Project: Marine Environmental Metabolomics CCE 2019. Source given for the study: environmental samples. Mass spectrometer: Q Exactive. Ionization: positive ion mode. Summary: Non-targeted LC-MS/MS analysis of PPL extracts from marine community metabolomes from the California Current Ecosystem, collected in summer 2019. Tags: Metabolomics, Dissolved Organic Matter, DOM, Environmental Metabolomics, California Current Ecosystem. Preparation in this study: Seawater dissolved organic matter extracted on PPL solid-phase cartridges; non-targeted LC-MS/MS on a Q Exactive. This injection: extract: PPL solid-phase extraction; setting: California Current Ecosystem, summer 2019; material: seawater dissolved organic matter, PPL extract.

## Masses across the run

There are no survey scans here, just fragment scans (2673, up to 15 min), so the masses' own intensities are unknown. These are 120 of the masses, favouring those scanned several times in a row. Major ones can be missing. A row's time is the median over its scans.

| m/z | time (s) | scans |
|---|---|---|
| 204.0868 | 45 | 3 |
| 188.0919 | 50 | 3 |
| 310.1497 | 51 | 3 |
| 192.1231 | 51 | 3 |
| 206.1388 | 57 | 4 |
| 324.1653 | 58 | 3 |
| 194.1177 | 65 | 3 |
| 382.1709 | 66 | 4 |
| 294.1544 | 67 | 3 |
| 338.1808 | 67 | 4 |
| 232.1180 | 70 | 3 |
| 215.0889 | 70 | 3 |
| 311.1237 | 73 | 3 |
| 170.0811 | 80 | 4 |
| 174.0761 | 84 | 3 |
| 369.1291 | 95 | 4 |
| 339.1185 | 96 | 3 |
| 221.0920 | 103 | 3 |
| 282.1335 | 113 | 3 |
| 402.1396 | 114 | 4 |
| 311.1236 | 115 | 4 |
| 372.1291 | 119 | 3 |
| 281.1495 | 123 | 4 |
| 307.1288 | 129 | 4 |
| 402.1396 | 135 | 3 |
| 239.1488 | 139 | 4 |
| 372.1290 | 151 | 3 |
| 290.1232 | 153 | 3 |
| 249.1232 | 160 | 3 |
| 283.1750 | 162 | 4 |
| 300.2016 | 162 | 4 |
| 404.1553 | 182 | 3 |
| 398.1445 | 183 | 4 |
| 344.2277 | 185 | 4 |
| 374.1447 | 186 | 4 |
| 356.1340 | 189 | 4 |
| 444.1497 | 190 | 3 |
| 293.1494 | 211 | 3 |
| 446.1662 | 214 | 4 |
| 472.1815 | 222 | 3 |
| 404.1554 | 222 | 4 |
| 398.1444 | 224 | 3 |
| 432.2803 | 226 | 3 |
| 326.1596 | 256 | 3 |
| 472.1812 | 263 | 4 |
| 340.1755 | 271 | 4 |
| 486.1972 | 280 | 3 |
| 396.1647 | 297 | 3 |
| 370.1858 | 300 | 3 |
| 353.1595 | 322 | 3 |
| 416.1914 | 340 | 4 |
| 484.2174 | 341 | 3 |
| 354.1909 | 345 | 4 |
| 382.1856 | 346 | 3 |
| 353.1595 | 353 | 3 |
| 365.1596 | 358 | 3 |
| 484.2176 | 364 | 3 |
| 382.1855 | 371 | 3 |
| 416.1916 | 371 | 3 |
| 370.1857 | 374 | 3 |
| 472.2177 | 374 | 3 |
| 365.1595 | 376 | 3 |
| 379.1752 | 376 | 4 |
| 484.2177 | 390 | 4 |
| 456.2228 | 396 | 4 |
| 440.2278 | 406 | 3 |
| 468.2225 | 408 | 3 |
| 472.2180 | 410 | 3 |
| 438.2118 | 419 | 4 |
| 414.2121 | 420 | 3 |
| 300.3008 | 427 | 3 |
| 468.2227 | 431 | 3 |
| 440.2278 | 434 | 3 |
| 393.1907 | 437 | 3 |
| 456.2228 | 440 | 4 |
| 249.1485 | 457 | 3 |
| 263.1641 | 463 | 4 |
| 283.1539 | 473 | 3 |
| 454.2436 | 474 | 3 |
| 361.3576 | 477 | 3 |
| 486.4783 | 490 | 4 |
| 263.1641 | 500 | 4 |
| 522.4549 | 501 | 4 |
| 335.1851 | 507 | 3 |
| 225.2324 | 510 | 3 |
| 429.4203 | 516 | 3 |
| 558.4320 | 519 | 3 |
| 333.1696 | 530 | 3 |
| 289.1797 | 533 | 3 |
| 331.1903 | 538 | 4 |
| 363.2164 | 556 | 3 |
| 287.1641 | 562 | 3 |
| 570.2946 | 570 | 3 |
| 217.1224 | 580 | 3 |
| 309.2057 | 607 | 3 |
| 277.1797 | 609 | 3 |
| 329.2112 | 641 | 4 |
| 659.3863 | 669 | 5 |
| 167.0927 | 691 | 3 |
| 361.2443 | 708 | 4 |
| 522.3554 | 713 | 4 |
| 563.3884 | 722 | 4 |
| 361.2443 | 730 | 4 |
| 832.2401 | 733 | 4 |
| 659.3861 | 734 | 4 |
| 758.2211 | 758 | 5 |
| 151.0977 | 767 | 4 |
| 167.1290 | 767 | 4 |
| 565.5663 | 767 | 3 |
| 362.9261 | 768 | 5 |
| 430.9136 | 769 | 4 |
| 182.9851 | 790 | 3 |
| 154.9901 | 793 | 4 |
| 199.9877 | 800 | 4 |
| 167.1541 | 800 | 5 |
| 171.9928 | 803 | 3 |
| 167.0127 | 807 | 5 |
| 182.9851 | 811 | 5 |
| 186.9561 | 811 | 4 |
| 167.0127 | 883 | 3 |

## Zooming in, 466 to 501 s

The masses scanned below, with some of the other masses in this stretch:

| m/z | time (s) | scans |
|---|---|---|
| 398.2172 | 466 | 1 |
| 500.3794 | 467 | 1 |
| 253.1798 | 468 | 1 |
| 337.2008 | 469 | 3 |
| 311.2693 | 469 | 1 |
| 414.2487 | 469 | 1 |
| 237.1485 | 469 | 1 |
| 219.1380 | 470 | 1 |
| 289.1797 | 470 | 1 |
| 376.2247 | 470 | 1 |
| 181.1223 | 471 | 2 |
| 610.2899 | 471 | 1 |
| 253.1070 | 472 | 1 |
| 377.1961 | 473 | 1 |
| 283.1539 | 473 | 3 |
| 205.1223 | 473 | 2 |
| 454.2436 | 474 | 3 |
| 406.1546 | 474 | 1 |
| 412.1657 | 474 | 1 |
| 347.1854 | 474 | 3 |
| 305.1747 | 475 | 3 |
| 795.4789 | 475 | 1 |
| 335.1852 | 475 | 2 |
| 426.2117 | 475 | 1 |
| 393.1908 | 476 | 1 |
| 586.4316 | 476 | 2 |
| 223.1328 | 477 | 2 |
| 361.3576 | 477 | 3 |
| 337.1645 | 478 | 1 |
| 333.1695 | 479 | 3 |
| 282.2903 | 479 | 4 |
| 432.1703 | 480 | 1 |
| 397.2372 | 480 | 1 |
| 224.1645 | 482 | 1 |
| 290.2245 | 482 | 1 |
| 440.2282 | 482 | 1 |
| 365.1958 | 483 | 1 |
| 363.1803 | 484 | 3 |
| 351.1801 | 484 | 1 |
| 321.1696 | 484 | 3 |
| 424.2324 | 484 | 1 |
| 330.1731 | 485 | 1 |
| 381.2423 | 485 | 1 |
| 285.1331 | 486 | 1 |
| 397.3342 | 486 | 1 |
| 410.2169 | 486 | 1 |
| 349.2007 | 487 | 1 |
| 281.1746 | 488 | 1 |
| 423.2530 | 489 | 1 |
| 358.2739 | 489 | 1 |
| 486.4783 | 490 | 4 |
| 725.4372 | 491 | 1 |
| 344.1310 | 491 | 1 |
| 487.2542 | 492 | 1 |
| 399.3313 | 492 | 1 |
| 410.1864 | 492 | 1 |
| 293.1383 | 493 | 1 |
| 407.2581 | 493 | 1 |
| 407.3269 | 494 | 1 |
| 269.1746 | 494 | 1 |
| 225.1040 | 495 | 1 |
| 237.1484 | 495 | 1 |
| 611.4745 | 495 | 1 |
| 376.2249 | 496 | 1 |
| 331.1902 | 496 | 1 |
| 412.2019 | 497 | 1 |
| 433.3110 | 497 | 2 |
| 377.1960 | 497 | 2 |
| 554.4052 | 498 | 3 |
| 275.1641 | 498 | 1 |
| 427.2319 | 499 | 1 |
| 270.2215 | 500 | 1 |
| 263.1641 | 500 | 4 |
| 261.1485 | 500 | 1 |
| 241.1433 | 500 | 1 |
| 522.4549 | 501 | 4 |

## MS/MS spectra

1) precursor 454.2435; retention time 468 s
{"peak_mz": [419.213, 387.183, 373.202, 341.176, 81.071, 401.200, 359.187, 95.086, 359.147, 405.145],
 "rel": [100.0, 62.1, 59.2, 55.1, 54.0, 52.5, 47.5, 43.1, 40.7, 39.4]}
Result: Composition C23H36NO8+; not identified further. Confidence 1.00.
Annotated peaks:
- 373.202 = C22H29O5+
- 359.187 = C21H27O5+
- 341.176 = C21H25O4+
- 95.086 = C7H11+
- 81.071 = C6H9+

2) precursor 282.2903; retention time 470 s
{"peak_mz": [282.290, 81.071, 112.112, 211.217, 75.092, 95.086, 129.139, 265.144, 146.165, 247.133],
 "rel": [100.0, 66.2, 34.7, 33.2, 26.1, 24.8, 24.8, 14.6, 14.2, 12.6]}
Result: C17H36N3+; most likely C17H35N3 as [M+H]+. No structure assigned. Confidence 0.95.
Annotated peaks:
- 282.290 = C17H36N3+ precursor
- 211.217 = C13H27N2+ loss of C4H9N
- 146.165 = C7H20N3+
- 129.139 = C7H17N2+
- 112.112 = C7H14N+
- 95.086 = C7H11+
- 81.071 = C6H9+
- 75.092 = C3H11N2+
Candidates for C17H35N3 [M+H]+, with the chance of each:
- CC(C)=CCCC(C)=CCNCCCNCCCCN (in silico) (0.08)
- CC(C)=CCCC(C)=CCNCCCCNCCCN (in silico) (0.06)
- other (0.86)

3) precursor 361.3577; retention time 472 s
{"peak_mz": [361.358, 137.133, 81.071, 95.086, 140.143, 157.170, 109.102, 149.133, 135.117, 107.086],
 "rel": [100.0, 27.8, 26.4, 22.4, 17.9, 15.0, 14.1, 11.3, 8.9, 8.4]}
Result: C24H45N2+; most likely C24H44N2 as [M+H]+. No structure assigned. Confidence 0.93.
Annotated peaks:
- 361.358 = C24H45N2+ precursor
- 157.170 = C9H21N2+
- 149.133 = C11H17+
- 140.143 = C9H18N+
- 137.133 = C10H17+
- 135.117 = C10H15+
- 109.102 = C8H13+
- 107.086 = C8H11+
- 95.086 = C7H11+
- 81.071 = C6H9+
Candidates for C24H44N2 [M+H]+, with the chance of each:
- CC(C)=CCCC(C)=CCCC(C)=CCN(CC=C(C)C)CCCCN (in silico) (0.21)
- other (0.79)

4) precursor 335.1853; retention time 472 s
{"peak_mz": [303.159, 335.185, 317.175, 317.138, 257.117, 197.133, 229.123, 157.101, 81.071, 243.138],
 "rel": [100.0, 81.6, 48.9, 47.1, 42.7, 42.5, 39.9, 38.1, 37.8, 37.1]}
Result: Composition C19H27O5+; not identified further. Confidence 1.00.
Annotated peaks:
- 335.185 = C19H27O5+ precursor
- 317.175 = C19H25O4+ loss of H2O
- 303.159 = C18H23O4+ loss of CH4O
- 257.117 = C16H17O3+
- 243.138 = C16H19O2+ loss of C3H8O3
- 229.123 = C15H17O2+
- 197.133 = C15H17+
- 157.101 = C12H13+
- 81.071 = C6H9+

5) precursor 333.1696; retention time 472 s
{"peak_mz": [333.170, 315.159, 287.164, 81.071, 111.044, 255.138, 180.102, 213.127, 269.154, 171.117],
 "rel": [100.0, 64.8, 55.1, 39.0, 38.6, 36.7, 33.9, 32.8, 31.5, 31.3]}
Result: Composition C19H25O5+; not identified further. Confidence 0.99.
Annotated peaks:
- 333.170 = C19H25O5+ precursor
- 315.159 = C19H23O4+ loss of H2O
- 287.164 = C18H23O3+ loss of CH2O2
- 269.154 = C18H21O2+ loss of CH2O2 + H2O
- 255.138 = C17H19O2+ loss of C2H6O3
- 213.127 = C15H17O+
- 171.117 = C13H15+
- 111.044 = C6H7O2+
- 81.071 = C6H9+

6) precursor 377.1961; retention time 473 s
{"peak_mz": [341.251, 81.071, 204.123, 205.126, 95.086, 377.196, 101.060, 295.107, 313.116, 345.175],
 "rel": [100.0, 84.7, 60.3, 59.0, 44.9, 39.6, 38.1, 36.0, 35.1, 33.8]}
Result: C21H29O6+; most likely C21H28O6 as [M+H]+. No structure assigned. Confidence 0.71.
Annotated peaks:
- 377.196 = C21H29O6+ precursor
- 101.060 = C5H9O2+
- 95.086 = C7H11+
- 81.071 = C6H9+

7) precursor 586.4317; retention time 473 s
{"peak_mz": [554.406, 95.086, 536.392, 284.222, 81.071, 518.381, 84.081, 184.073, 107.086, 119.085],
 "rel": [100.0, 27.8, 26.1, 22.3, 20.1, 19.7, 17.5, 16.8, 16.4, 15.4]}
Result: C32H60NO8+; most likely C32H59NO8 as [M+H]+. No structure assigned. Confidence 0.93.
Annotated peaks:
- 554.406 = C31H56NO7+ loss of CH4O
- 284.222 = C16H30NO3+
- 119.085 = C9H11+
- 107.086 = C8H11+
- 95.086 = C7H11+
- 84.081 = C5H10N+
- 81.071 = C6H9+

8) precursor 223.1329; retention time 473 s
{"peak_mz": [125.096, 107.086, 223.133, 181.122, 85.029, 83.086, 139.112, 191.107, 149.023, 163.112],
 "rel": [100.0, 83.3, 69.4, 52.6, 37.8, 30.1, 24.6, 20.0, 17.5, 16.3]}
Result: Composition C13H19O3+; not identified further. Confidence 1.00.
Annotated peaks:
- 223.133 = C13H19O3+ precursor
- 191.107 = C12H15O2+ loss of CH4O
- 181.122 = C11H17O2+ loss of C2H2O
- 163.112 = C11H15O+ loss of C2H4O2
- 139.112 = C9H15O+ loss of C4H4O2
- 125.096 = C8H13O+ loss of C5H6O2
- 107.086 = C8H11+
- 85.029 = C4H5O2+
- 83.086 = C6H11+

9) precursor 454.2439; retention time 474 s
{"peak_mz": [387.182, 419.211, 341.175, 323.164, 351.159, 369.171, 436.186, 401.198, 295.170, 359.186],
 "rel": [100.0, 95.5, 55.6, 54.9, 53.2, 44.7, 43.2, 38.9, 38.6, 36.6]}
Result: Composition C23H36NO8+; not identified further. Confidence 1.00.
Annotated peaks:
- 401.198 = C23H29O6+ loss of 2 H2O + NH3
- 387.182 = C22H27O6+
- 369.171 = C22H25O5+
- 359.186 = C21H27O5+
- 341.175 = C21H25O4+
- 323.164 = C21H23O3+
- 295.170 = C20H23O2+

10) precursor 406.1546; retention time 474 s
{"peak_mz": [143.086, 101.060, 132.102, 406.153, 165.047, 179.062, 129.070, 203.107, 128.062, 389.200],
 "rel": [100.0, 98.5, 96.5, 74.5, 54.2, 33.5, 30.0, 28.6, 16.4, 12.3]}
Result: By mass alone: 143.086 C11H11+, 132.102 C6H14NO2+, 129.070 C10H9+, 101.060 C5H9O2+. No confident formula. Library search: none.

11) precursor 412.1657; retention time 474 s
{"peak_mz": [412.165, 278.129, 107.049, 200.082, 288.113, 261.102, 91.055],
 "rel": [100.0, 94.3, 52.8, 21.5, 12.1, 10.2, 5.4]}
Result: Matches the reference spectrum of Coelenteramide. Formula C25H21N3O3, ion [M+H]+, structure O=C(Cc1ccc(O)cc1)Nc1ncc(-c2ccc(O)cc2)nc1Cc1ccccc1.
Annotated peaks:
- 412.165 = C25H22N3O3+ precursor
- 278.129 = C17H16N3O+ (*Nc1ncc(-c2ccc(O)cc2)nc1Cc1ccccc1)
- 261.102 = C17H13N2O+ (*c1ncc(-c2ccc(O)cc2)nc1Cc1ccccc1)
- 200.082 = C11H10N3O+
- 107.049 = C7H7O+ hydroxybenzyl
- 91.055 = C7H7+ benzyl/tropylium

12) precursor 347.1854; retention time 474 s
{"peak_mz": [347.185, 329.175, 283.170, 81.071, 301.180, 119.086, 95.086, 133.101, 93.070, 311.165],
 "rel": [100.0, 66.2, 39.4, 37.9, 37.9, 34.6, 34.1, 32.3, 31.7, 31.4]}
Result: Composition C20H27O5+; not identified further. Confidence 1.00.
Annotated peaks:
- 347.185 = C20H27O5+ precursor
- 329.175 = C20H25O4+ loss of H2O
- 311.165 = C20H23O3+ loss of 2 H2O
- 301.180 = C19H25O3+ loss of CH2O2
- 283.170 = C19H23O2+ loss of CH2O2 + H2O
- 119.086 = C9H11+
- 95.086 = C7H11+
- 93.070 = C7H9+
- 81.071 = C6H9+

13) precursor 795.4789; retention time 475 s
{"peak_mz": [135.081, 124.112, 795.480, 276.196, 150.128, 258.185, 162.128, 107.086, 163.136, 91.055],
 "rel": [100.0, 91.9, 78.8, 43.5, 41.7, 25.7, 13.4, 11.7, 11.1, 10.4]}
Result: By mass alone: 162.128 C11H16N+, 150.128 C10H16N+, 135.081 C9H11O+, 124.112 C8H14N+, 107.086 C8H11+, 91.055 C7H7+. No confident formula. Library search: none.

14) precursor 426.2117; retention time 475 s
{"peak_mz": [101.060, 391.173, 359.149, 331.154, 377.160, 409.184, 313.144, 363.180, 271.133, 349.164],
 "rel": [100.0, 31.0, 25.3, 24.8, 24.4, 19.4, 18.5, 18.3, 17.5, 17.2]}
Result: C21H32NO8+; most likely C21H28O8 as [M+NH4]+. No structure assigned. Confidence 0.96.
Annotated peaks:
- 377.160 = C20H25O7+
- 363.180 = C20H27O6+ loss of CH5NO2
- 359.149 = C20H23O6+
- 349.164 = C19H25O6+ loss of C2H7NO2
- 331.154 = C19H23O5+
- 313.144 = C19H21O4+
- 101.060 = C5H9O2+

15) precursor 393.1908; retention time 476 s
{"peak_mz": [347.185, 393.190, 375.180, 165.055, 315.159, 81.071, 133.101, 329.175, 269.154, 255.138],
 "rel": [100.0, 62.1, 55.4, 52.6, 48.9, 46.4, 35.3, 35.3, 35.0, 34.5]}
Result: C21H29O7+; most likely C21H28O7 as [M+H]+. No structure assigned. Confidence 0.75.
Annotated peaks:
- 393.190 = C21H29O7+ precursor
- 375.180 = C21H27O6+ loss of H2O
- 347.185 = C20H27O5+ loss of CH2O2
- 329.175 = C20H25O4+ loss of CH2O2 + H2O
- 269.154 = C18H21O2+
- 255.138 = C17H19O2+
- 165.055 = C9H9O3+
- 81.071 = C6H9+

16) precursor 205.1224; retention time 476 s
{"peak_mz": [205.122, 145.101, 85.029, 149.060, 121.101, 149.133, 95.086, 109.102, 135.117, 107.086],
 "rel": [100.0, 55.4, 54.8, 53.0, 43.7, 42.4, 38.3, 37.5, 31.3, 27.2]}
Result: The ion is best explained as C13H17O2+.
Annotated peaks:
- 205.122 = C13H17O2+ precursor
- 149.133 = C11H17+ loss of C2O2
- 149.060 = C9H9O2+ loss of C4H8
- 135.117 = C10H15+ loss of C3H2O2
- 121.101 = C9H13+ loss of C4H4O2
- 109.102 = C8H13+ loss of C5H4O2
- 107.086 = C8H11+ loss of C5H6O2
- 95.086 = C7H11+
- 85.029 = C4H5O2+

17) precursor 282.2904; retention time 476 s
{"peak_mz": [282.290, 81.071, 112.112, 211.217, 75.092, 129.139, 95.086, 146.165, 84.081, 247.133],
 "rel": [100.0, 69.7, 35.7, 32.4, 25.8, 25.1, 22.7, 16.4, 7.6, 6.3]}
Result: C17H36N3+; most likely C17H35N3 as [M+H]+. No structure assigned. Confidence 0.97.
Annotated peaks:
- 282.290 = C17H36N3+ precursor
- 211.217 = C13H27N2+ loss of C4H9N
- 146.165 = C7H20N3+
- 129.139 = C7H17N2+
- 112.112 = C7H14N+
- 95.086 = C7H11+
- 84.081 = C5H10N+
- 81.071 = C6H9+
- 75.092 = C3H11N2+
Candidates for C17H35N3 [M+H]+, with the chance of each:
- CC(C)=CCCC(C)=CCNCCCNCCCCN (in silico) (0.08)
- CC(C)=CCCC(C)=CCNCCCCNCCCN (in silico) (0.06)
- other (0.86)

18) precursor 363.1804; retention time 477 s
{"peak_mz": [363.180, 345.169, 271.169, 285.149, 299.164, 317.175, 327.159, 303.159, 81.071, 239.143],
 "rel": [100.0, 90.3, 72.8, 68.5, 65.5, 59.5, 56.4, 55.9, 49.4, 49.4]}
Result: Composition C20H27O6+; not identified further. Confidence 1.00.
Annotated peaks:
- 363.180 = C20H27O6+ precursor
- 345.169 = C20H25O5+ loss of H2O
- 327.159 = C20H23O4+ loss of 2 H2O
- 317.175 = C19H25O4+ loss of CH2O2
- 303.159 = C18H23O4+ loss of C2H4O2
- 299.164 = C19H23O3+ loss of CH2O2 + H2O
- 285.149 = C18H21O3+ loss of C2H6O3
- 271.169 = C18H23O2+ loss of C2H4O4
- 239.143 = C17H19O+
- 81.071 = C6H9+

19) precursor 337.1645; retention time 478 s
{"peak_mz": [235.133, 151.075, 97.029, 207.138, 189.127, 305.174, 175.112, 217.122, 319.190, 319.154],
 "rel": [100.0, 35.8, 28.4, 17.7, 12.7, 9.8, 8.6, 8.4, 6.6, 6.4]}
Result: Composition C18H25O6+; not identified further. Confidence 0.98.
Annotated peaks:
- 235.133 = C14H19O3+
- 217.122 = C14H17O2+
- 207.138 = C13H19O2+
- 189.127 = C13H17O+
- 175.112 = C12H15O+
- 151.075 = C9H11O2+
- 97.029 = C5H5O2+

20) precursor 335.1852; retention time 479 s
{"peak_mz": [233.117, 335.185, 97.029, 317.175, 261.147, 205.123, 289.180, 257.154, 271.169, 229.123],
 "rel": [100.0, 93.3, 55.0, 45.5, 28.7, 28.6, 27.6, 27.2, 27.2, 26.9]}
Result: Composition C19H27O5+; not identified further. Confidence 1.00.
Annotated peaks:
- 335.185 = C19H27O5+ precursor
- 317.175 = C19H25O4+ loss of H2O
- 271.169 = C18H23O2+ loss of CH2O2 + H2O
- 257.154 = C17H21O2+ loss of C2H6O3
- 233.117 = C14H17O3+
- 229.123 = C15H17O2+
- 205.123 = C13H17O2+
- 97.029 = C5H5O2+

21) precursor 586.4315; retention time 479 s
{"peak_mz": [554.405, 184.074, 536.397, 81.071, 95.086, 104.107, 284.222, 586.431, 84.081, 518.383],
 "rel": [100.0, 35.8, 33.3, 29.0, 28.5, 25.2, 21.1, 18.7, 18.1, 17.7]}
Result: By mass alone: 104.107 C5H14NO+, 95.086 C7H11+, 84.081 C5H10N+, 81.071 C6H9+. Possible markers: 104.107 (choline), 84.081 (lysine or pipecolate immonium). No confident formula. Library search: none.

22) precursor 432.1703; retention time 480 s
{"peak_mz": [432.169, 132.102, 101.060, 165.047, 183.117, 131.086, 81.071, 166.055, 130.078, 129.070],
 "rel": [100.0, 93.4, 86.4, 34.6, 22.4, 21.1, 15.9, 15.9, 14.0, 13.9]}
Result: By mass alone: 132.102 C6H14NO2+, 131.086 C10H11+, 129.070 C10H9+, 101.060 C5H9O2+, 81.071 C6H9+. No confident formula. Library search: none.

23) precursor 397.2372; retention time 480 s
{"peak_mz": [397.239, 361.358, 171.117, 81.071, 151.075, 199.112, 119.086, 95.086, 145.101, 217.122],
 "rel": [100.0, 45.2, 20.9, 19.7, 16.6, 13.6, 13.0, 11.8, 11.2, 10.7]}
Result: By mass alone: 171.117 C13H15+, 119.086 C9H11+, 95.086 C7H11+, 81.071 C6H9+. No confident formula. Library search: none.

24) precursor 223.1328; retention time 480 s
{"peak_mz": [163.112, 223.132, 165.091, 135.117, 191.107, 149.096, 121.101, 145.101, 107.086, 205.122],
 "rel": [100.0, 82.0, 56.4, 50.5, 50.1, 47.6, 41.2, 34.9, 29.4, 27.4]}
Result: Composition C13H19O3+; not identified further. Confidence 1.00.
Annotated peaks:
- 223.132 = C13H19O3+ precursor
- 205.122 = C13H17O2+ loss of H2O
- 191.107 = C12H15O2+ loss of CH4O
- 165.091 = C10H13O2+ loss of C3H6O
- 163.112 = C11H15O+ loss of C2H4O2
- 149.096 = C10H13O+ loss of C3H6O2
- 135.117 = C10H15+ loss of C3H4O3
- 121.101 = C9H13+
- 107.086 = C8H11+

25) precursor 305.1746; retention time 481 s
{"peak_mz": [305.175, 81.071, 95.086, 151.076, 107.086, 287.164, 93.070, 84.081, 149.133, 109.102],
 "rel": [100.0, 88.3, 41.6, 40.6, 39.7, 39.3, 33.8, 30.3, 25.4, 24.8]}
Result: Mass differences fit H2O to 287.164. By mass alone: 149.133 C11H17+, 109.102 C8H13+, 107.086 C8H11+, 95.086 C7H11+, 93.070 C7H9+, 84.081 C5H10N+, 81.071 C6H9+. Possible markers: 84.081 (lysine or pipecolate immonium). No confident formula. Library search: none.

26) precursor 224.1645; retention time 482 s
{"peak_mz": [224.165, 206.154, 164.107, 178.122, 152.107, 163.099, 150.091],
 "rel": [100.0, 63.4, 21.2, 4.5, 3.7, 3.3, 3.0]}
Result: C13H22NO2+; most likely C13H21NO2 as [M+H]+. No structure assigned. Confidence 0.85.
Annotated peaks:
- 224.165 = C13H22NO2+ precursor
- 206.154 = C13H20NO+ loss of H2O
- 178.122 = C11H16NO+ loss of C2H6O
- 164.107 = C10H14NO+ loss of C3H8O
- 152.107 = C9H14NO+ loss of C4H8O
- 150.091 = C9H12NO+ loss of C4H10O

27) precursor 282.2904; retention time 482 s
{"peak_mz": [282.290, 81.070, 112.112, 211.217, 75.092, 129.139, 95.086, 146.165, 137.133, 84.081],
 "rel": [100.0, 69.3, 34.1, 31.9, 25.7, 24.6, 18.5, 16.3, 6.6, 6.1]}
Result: C17H36N3+; most likely C17H35N3 as [M+H]+. No structure assigned. Confidence 0.99.
Annotated peaks:
- 282.290 = C17H36N3+ precursor
- 211.217 = C13H27N2+ loss of C4H9N
- 146.165 = C7H20N3+
- 137.133 = C10H17+
- 129.139 = C7H17N2+
- 112.112 = C7H14N+
- 95.086 = C7H11+
- 84.081 = C5H10N+
- 81.070 = C6H9+
- 75.092 = C3H11N2+
Candidates for C17H35N3 [M+H]+, with the chance of each:
- CC(C)=CCCC(C)=CCNCCCNCCCCN (in silico) (0.08)
- CC(C)=CCCC(C)=CCNCCCCNCCCN (in silico) (0.06)
- other (0.86)

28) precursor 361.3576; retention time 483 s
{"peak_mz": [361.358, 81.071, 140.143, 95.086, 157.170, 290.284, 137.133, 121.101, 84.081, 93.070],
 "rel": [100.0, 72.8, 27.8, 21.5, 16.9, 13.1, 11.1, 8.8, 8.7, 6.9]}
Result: Composition C24H45N2+; not identified further. Confidence 1.00.
Annotated peaks:
- 361.358 = C24H45N2+ precursor
- 290.284 = C20H36N+ loss of C4H9N
- 157.170 = C9H21N2+
- 140.143 = C9H18N+
- 137.133 = C10H17+
- 121.101 = C9H13+
- 95.086 = C7H11+
- 93.070 = C7H9+
- 84.081 = C5H10N+
- 81.071 = C6H9+

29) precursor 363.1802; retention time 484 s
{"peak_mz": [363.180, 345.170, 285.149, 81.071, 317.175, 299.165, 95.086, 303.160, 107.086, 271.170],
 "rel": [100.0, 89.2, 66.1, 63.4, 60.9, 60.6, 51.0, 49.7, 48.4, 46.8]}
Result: Composition C20H27O6+; not identified further. Confidence 1.00.
Annotated peaks:
- 363.180 = C20H27O6+ precursor
- 345.170 = C20H25O5+ loss of H2O
- 317.175 = C19H25O4+ loss of CH2O2
- 303.160 = C18H23O4+ loss of C2H4O2
- 299.165 = C19H23O3+ loss of CH2O2 + H2O
- 285.149 = C18H21O3+ loss of C2H6O3
- 271.170 = C18H23O2+ loss of C2H4O4
- 107.086 = C8H11+
- 95.086 = C7H11+
- 81.071 = C6H9+

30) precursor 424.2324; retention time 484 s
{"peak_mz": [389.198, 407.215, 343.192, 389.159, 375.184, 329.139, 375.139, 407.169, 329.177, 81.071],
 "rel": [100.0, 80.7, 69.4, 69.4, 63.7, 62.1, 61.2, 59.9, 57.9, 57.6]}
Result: C22H34NO7+; most likely C22H30O7 as [M+NH4]+. No structure assigned. Confidence 0.94.
Annotated peaks:
- 389.198 = C22H29O6+ loss of H2O + NH3
- 343.192 = C21H27O4+
- 329.177 = C20H25O4+
- 329.139 = C19H21O5+
- 81.071 = C6H9+

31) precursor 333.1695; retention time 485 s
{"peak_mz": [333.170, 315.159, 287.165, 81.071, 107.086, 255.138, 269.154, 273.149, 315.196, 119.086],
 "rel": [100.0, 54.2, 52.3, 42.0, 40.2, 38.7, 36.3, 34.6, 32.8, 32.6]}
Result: Composition C19H25O5+; not identified further. Confidence 1.00.
Annotated peaks:
- 333.170 = C19H25O5+ precursor
- 315.159 = C19H23O4+ loss of H2O
- 287.165 = C18H23O3+ loss of CH2O2
- 273.149 = C17H21O3+ loss of C2H4O2
- 269.154 = C18H21O2+ loss of CH2O2 + H2O
- 255.138 = C17H19O2+ loss of C2H6O3
- 119.086 = C9H11+
- 107.086 = C8H11+
- 81.071 = C6H9+

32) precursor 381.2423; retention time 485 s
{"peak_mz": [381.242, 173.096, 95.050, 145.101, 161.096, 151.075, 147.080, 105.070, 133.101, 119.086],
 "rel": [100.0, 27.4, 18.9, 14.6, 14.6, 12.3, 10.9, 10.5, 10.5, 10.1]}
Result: Composition C25H33O3+; not identified further. Confidence 0.96.
Annotated peaks:
- 381.242 = C25H33O3+ precursor
- 173.096 = C12H13O+
- 161.096 = C11H13O+
- 151.075 = C9H11O2+
- 147.080 = C10H11O+
- 119.086 = C9H11+
- 105.070 = C8H9+
- 95.050 = C6H7O+

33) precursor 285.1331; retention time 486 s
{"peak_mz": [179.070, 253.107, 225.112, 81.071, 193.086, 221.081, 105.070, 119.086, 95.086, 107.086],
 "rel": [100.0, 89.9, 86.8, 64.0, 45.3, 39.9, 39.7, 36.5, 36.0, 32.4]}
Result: C14H21O6+; most likely C14H20O6 as [M+H]+. No structure assigned. Confidence 0.94.
Annotated peaks:
- 253.107 = C13H17O5+ loss of CH4O
- 225.112 = C12H17O4+ loss of C2H4O2
- 221.081 = C12H13O4+
- 193.086 = C11H13O3+ loss of C3H8O3
- 179.070 = C10H11O3+
- 119.086 = C9H11+
- 107.086 = C8H11+
- 105.070 = C8H9+
- 95.086 = C7H11+
- 81.071 = C6H9+

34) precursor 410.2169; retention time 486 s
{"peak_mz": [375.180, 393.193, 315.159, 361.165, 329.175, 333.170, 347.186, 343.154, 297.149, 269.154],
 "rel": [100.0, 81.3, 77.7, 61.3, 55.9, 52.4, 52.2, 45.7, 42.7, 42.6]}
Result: Composition C21H32NO7+; not identified further. Confidence 1.00.
Annotated peaks:
- 393.193 = C21H29O7+ loss of NH3
- 375.180 = C21H27O6+ loss of H2O + NH3
- 361.165 = C20H25O6+
- 347.186 = C20H27O5+ loss of CH5NO2
- 343.154 = C20H23O5+
- 333.170 = C19H25O5+ loss of C2H7NO2
- 315.159 = C19H23O4+
- 297.149 = C19H21O3+
- 269.154 = C18H21O2+

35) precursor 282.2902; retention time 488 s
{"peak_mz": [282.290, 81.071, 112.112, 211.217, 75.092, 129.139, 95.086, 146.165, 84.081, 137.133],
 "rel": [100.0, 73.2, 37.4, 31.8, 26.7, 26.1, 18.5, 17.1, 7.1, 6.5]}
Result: C17H36N3+; most likely C17H35N3 as [M+H]+. No structure assigned. Confidence 0.99.
Annotated peaks:
- 282.290 = C17H36N3+ precursor
- 211.217 = C13H27N2+ loss of C4H9N
- 146.165 = C7H20N3+
- 137.133 = C10H17+
- 129.139 = C7H17N2+
- 112.112 = C7H14N+
- 95.086 = C7H11+
- 84.081 = C5H10N+
- 81.071 = C6H9+
- 75.092 = C3H11N2+
Candidates for C17H35N3 [M+H]+, with the chance of each:
- CC(C)=CCCC(C)=CCNCCCNCCCCN (in silico) (0.08)
- CC(C)=CCCC(C)=CCNCCCCNCCCN (in silico) (0.06)
- other (0.86)

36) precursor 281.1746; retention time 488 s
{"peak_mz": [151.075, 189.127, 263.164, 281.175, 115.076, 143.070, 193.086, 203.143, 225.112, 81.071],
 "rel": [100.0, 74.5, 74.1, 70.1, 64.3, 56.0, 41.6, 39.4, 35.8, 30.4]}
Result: Formula only (level 4): C16H24O4, [M+H]+.
Annotated peaks:
- 281.175 = C16H25O4+ precursor
- 263.164 = C16H23O3+ loss of H2O
- 225.112 = C12H17O4+ loss of C4H8
- 203.143 = C14H19O+ loss of C2H6O3
- 193.086 = C11H13O3+ loss of C5H12O
- 189.127 = C13H17O+ loss of C3H8O3
- 151.075 = C9H11O2+
- 143.070 = C7H11O3+
- 115.076 = C6H11O2+
- 81.071 = C6H9+

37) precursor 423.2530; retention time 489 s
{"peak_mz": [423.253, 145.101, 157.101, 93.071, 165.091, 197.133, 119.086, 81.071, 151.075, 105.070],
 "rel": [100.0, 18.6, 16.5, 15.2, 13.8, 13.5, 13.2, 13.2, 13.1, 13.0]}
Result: Composition C27H35O4+; not identified further. Confidence 0.97.
Annotated peaks:
- 423.253 = C27H35O4+ precursor
- 197.133 = C15H17+
- 165.091 = C10H13O2+
- 157.101 = C12H13+
- 151.075 = C9H11O2+
- 119.086 = C9H11+
- 105.070 = C8H9+
- 93.071 = C7H9+
- 81.071 = C6H9+

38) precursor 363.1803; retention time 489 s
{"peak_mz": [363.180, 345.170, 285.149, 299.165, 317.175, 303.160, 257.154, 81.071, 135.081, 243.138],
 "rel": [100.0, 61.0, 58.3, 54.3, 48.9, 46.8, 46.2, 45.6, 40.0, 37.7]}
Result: Composition C20H27O6+; not identified further. Confidence 1.00.
Annotated peaks:
- 363.180 = C20H27O6+ precursor
- 345.170 = C20H25O5+ loss of H2O
- 317.175 = C19H25O4+ loss of CH2O2
- 303.160 = C18H23O4+ loss of C2H4O2
- 299.165 = C19H23O3+ loss of CH2O2 + H2O
- 285.149 = C18H21O3+ loss of C2H6O3
- 257.154 = C17H21O2+
- 243.138 = C16H19O2+
- 135.081 = C9H11O+
- 81.071 = C6H9+

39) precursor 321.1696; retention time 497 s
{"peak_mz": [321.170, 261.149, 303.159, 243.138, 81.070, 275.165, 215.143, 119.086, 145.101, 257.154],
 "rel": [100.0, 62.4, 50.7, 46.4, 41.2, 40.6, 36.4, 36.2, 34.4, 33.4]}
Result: C18H25O5+; most likely C18H24O5 as [M+H]+. No structure assigned. Confidence 0.87.
Annotated peaks:
- 321.170 = C18H25O5+ precursor
- 303.159 = C18H23O4+ loss of H2O
- 275.165 = C17H23O3+ loss of CH2O2
- 261.149 = C16H21O3+ loss of C2H4O2
- 257.154 = C17H21O2+ loss of CH2O2 + H2O
- 243.138 = C16H19O2+ loss of C2H6O3
- 119.086 = C9H11+
- 81.070 = C6H9+

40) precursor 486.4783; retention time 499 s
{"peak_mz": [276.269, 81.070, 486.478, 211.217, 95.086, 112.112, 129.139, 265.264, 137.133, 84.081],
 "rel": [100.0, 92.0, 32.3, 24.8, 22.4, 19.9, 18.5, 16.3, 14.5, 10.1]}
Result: C32H60N3+; most likely C32H59N3 as [M+H]+. No structure assigned. Confidence 0.79.
Annotated peaks:
- 486.478 = C32H60N3+ precursor
- 276.269 = C19H34N+
- 265.264 = C17H33N2+
- 211.217 = C13H27N2+
- 137.133 = C10H17+
- 129.139 = C7H17N2+
- 112.112 = C7H14N+
- 95.086 = C7H11+
- 84.081 = C5H10N+
- 81.070 = C6H9+
Candidates for C32H59N3 [M+H]+, with the chance of each:
- CC(C)=CCCC(C)=CCCC(C)=CCNCCCCNCCCNCC=C(C)CCC=C(C)C (in silico) (0.07)
- CC(C)=CCCC(C)=CCCC(C)=CCNCCCCN(CC=C(C)CCC=C(C)C)CCCN (in silico) (0.03)
- other (0.90)

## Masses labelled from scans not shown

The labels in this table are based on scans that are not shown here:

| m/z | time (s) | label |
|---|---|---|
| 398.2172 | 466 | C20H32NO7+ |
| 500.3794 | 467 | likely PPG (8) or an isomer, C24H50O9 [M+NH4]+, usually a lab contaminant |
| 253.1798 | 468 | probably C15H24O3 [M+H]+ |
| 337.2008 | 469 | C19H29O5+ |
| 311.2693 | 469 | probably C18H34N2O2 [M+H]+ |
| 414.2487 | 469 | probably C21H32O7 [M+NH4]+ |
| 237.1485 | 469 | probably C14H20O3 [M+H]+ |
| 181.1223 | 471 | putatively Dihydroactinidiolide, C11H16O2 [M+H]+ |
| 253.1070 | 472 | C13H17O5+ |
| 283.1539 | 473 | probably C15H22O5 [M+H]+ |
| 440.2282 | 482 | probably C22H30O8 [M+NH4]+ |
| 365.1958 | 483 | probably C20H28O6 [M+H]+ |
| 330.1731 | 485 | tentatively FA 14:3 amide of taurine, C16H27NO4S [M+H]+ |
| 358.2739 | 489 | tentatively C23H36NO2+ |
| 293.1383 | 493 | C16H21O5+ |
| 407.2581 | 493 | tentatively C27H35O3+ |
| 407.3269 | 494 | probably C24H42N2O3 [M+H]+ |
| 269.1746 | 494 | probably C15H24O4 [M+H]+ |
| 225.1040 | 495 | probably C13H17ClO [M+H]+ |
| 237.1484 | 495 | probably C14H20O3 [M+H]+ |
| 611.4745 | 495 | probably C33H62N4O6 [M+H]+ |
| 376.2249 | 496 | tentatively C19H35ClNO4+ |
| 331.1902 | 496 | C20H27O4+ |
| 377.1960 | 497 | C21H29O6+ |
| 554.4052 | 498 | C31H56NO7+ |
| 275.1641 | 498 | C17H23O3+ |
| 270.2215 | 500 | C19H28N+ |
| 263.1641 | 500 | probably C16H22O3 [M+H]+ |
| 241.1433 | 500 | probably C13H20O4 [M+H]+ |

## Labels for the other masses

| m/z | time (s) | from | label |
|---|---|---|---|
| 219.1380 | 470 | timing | probably [M+H-H2O]+ of the molecule that gives 237.1485 (C14H20O3) |
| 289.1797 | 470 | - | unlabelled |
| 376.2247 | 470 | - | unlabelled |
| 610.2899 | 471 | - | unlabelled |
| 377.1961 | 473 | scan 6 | probably C21H28O6 [M+H]+ |
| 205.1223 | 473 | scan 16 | C13H17O2+ |
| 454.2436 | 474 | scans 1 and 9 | C23H36NO8+ |
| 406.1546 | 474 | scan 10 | unlabelled |
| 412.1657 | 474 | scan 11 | putatively Coelenteramide, C25H21N3O3 [M+H]+ |
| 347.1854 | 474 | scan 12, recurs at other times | C20H27O5+ (perhaps background, or a peak's tail) |
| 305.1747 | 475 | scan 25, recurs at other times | unlabelled (perhaps background, or a peak's tail) |
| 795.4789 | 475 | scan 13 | unlabelled |
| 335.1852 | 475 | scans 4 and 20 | C19H27O5+ |
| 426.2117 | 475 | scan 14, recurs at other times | probably C21H28O8 [M+NH4]+ (perhaps background, or a peak's tail) |
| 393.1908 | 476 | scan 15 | probably C21H28O7 [M+H]+ |
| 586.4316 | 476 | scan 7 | probably C32H59NO8 [M+H]+ |
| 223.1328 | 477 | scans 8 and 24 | C13H19O3+ |
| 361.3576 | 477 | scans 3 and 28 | probably C24H44N2 [M+H]+ |
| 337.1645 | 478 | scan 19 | C18H25O6+ |
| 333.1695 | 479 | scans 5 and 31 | C19H25O5+ |
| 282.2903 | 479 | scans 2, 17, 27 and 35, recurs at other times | probably C17H35N3 [M+H]+ (perhaps background, or a peak's tail) |
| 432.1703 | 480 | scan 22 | unlabelled |
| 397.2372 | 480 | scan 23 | unlabelled |
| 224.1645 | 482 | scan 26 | probably C13H21NO2 [M+H]+ |
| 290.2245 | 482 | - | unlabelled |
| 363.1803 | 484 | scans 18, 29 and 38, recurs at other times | C20H27O6+ (perhaps background, or a peak's tail) |
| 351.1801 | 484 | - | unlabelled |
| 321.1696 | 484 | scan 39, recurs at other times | probably C18H24O5 [M+H]+ (perhaps background, or a peak's tail) |
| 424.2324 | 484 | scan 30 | probably C22H30O7 [M+NH4]+ |
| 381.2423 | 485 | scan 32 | C25H33O3+ |
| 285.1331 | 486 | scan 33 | probably C14H20O6 [M+H]+ |
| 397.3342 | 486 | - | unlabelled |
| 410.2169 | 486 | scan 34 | C21H32NO7+ |
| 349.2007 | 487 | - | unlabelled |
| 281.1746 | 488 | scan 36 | probably C16H24O4 [M+H]+ |
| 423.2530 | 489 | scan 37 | C27H35O4+ |
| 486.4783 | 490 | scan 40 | probably C32H59N3 [M+H]+ |
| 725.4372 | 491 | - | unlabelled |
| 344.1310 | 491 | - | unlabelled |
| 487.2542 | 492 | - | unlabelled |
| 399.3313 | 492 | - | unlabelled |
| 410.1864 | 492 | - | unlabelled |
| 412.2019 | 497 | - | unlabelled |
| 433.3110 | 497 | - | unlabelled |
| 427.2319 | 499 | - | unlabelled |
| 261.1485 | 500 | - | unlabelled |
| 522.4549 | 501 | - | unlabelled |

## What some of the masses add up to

- At 469 s, 2 masses probably come from one molecule, C14H20O3: 237.1485 [M+H]+ and 219.1380 [M+H-H2O]+.